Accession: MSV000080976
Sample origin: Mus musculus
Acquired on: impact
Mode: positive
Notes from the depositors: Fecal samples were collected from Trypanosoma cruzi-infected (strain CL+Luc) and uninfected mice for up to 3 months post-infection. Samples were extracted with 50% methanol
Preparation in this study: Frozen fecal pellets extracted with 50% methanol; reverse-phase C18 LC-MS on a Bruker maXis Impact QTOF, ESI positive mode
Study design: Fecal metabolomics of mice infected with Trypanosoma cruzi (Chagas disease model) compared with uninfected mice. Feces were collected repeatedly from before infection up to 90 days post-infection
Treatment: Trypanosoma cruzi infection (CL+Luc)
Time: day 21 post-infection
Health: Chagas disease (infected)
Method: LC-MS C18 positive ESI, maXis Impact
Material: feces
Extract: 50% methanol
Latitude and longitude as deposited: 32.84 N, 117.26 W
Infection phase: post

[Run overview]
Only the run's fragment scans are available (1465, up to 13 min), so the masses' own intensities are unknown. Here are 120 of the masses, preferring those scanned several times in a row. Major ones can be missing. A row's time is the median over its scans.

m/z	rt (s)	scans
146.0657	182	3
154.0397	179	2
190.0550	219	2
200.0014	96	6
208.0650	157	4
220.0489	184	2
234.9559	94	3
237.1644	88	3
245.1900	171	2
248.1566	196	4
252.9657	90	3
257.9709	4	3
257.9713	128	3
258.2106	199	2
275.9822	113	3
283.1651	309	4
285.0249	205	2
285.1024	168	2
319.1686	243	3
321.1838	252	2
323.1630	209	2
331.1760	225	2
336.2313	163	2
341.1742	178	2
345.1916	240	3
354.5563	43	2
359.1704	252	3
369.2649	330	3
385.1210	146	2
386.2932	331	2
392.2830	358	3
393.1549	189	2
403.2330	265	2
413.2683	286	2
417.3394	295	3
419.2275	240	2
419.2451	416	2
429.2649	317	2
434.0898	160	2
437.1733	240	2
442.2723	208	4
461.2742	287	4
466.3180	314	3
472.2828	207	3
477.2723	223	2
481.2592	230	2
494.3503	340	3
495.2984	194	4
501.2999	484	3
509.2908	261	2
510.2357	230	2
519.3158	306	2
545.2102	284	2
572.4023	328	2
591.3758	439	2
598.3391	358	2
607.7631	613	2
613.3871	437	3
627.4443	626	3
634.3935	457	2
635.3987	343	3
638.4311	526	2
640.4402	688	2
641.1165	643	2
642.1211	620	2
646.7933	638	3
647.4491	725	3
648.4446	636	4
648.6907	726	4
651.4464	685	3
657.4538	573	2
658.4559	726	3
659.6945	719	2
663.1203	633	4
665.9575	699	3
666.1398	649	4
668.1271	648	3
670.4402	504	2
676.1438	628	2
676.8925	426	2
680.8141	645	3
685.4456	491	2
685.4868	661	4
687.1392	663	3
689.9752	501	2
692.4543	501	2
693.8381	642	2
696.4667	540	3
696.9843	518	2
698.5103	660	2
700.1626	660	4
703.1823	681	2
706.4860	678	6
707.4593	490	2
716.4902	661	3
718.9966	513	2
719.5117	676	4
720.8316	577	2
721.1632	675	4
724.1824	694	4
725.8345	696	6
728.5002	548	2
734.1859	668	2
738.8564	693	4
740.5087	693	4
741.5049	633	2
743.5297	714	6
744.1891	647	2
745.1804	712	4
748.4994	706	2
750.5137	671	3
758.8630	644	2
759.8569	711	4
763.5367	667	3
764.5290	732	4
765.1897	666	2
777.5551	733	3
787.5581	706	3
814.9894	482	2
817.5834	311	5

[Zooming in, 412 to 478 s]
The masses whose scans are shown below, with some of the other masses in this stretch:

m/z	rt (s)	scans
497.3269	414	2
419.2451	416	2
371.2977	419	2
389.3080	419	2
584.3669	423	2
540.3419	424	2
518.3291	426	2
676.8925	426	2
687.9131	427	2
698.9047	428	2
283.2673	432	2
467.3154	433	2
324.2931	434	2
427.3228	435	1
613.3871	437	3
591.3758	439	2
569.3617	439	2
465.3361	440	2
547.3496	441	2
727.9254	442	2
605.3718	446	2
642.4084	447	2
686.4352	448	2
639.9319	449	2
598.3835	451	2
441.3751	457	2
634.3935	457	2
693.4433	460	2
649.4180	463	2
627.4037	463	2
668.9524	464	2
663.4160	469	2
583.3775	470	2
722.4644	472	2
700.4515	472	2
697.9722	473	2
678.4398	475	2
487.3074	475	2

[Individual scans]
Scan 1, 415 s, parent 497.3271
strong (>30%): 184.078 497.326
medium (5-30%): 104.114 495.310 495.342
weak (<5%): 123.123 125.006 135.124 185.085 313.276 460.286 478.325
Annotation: Tentative composition C29H46NaO5+. A better scan would help confirm this.

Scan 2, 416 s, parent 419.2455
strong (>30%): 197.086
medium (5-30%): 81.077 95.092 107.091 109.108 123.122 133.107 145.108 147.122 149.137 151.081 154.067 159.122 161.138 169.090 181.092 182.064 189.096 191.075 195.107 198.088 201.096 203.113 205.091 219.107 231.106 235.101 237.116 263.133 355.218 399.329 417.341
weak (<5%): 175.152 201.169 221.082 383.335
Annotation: Tentative composition C24H35O6+. A better scan would help confirm this. Some main peaks are unassigned, so the spectrum may be mixed.

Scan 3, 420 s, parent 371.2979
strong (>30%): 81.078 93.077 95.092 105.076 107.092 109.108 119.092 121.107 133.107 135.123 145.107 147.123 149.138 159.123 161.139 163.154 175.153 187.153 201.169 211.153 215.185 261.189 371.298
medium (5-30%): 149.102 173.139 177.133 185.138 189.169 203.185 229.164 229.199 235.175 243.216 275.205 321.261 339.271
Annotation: Tentative composition C25H39O2+. A better scan would help confirm this. Some main peaks are unassigned, so the spectrum may be mixed.

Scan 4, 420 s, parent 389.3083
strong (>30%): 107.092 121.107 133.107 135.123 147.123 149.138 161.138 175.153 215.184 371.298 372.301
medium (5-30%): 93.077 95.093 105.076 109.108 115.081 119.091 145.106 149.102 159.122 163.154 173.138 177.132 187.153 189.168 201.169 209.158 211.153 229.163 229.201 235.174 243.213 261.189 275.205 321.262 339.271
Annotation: Ion formula C25H41O3+; adduct and structure open. Some main peaks are unassigned, so the spectrum may be mixed.

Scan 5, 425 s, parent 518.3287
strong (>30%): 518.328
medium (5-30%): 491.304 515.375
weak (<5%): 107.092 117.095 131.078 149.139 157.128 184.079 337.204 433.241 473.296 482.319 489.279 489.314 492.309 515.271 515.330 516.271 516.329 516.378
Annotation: Tentative composition C26H49NO7P+. A better scan would help confirm this.

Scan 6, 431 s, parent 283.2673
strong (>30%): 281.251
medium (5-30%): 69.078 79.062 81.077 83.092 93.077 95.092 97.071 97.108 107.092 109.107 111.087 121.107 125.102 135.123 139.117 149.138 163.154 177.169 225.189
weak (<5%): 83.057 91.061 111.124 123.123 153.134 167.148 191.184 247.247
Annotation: Tentative composition C18H35O2+. Some main peaks are unassigned, so the spectrum may be mixed.

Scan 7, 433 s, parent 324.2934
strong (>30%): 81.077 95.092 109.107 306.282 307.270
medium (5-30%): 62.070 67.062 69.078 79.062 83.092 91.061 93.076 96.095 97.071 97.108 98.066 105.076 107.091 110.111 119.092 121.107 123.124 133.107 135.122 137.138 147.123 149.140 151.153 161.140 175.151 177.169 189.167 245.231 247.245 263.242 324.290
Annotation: Tentative composition C20H38NO2+. A better scan would help confirm this. Some main peaks are unassigned, so the spectrum may be mixed.

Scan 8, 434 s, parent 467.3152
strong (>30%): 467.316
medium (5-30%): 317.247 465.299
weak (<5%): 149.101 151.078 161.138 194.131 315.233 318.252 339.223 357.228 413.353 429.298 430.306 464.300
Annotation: Tentative composition C28H44NaO4+. A better scan would help confirm this.
Annotated peaks:
467.316: C28H44NaO4+ precursor
429.298: C25H42NaO4+

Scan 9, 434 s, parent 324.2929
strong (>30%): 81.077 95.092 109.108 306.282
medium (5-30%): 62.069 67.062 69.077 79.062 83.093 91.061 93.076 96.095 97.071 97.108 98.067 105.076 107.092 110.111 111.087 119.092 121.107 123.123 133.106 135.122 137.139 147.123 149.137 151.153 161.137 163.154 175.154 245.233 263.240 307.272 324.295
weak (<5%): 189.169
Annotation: Ion formula C20H38NO2+; adduct and structure open. A better scan would help confirm this. Some main peaks are unassigned, so the spectrum may be mixed.

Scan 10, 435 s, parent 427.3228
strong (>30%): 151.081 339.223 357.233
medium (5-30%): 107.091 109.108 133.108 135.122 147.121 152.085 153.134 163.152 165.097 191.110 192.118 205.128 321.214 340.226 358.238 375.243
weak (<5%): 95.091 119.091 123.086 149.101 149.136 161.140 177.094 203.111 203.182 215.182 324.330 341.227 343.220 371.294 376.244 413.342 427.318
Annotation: Tentative composition C28H43O3+. Some main peaks are unassigned, so the spectrum may be mixed.

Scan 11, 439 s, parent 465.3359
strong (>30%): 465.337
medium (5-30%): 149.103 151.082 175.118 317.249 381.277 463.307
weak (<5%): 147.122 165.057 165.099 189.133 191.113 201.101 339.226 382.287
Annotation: Tentative composition C29H46NaO3+. Another ion of the same compound would help confirm this.

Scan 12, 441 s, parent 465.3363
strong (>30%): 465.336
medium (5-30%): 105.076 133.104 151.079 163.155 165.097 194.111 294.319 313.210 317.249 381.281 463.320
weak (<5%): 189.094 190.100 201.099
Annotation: Tentative composition C29H46NaO3+. Another ion of the same compound would help confirm this.

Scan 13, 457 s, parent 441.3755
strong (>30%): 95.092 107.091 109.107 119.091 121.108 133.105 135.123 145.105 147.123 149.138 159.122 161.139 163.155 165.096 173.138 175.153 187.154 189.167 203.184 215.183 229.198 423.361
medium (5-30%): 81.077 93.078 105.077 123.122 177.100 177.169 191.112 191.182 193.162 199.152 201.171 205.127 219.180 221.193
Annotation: Tentative composition C30H49O2+. Some main peaks are unassigned, so the spectrum may be mixed.

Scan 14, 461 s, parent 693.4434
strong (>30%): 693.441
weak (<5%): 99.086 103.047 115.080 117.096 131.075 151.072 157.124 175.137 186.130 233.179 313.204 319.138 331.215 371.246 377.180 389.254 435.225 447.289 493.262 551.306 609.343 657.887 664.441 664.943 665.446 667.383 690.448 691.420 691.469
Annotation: Losses from the precursor: CO to 665.446. Low-mass fragments fit 157.124 C9H17O2+.

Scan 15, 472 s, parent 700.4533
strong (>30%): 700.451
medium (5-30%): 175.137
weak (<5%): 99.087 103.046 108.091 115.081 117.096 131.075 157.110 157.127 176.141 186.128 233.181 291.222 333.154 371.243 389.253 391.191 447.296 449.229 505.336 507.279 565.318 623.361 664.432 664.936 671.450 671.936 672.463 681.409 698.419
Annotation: Losses from the precursor: CO to 672.463, 2 H2O to 664.432.

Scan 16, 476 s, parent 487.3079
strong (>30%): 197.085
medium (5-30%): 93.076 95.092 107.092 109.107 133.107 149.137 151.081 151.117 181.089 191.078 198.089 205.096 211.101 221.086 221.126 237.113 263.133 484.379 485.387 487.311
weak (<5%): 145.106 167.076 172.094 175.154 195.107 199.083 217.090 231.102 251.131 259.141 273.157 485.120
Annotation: Ion formula C29H43O6+; adduct and structure open. A better scan would help confirm this. Some main peaks are unassigned, so the spectrum may be mixed.

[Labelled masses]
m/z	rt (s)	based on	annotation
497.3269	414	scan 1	tentatively C29H46NaO5+
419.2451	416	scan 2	tentatively C24H35O6+ (the spectrum may be mixed)
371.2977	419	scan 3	tentatively C25H39O2+ (the spectrum may be mixed)
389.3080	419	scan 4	probably C25H41O3+ (the spectrum may be mixed)
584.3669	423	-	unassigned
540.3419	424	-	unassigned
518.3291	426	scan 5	tentatively C26H49NO7P+
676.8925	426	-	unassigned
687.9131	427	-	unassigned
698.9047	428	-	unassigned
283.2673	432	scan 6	tentatively C18H35O2+ (the spectrum may be mixed)
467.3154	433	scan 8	tentatively C28H44NaO4+
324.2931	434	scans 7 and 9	tentatively C20H38NO2+ (the spectrum may be mixed)
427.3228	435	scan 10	tentatively C28H43O3+ (the spectrum may be mixed)
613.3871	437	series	probably a PEG-type polymer or detergent, in a series 44.026 Da apart in neutral mass
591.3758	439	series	probably a PEG-type polymer or detergent, in a series 44.026 Da apart in neutral mass
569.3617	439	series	probably a PEG-type polymer or detergent, in a series 44.026 Da apart in neutral mass
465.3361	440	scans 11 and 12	tentatively C29H46NaO3+
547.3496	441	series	probably a PEG-type polymer or detergent, in a series 44.026 Da apart in neutral mass
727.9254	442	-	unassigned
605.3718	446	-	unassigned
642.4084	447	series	probably a PEG-type polymer or detergent, in a series 44.026 Da apart in neutral mass
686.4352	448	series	probably a PEG-type polymer or detergent, in a series 44.026 Da apart in neutral mass
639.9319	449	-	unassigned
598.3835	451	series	probably a PEG-type polymer or detergent, in a series 44.026 Da apart in neutral mass
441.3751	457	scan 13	tentatively C30H49O2+ (the spectrum may be mixed)
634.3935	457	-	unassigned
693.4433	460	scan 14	unassigned
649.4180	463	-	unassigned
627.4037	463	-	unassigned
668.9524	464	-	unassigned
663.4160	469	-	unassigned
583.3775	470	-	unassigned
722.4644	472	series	probably a PEG-type polymer or detergent, in a series 44.026 Da apart in neutral mass
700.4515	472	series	probably a PEG-type polymer or detergent, in a series 44.026 Da apart in neutral mass
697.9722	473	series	probably a PEG-type polymer or detergent, in a series 44.026 Da apart in neutral mass
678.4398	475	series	probably a PEG-type polymer or detergent, in a series 44.026 Da apart in neutral mass
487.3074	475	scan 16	probably C29H43O6+ (the spectrum may be mixed)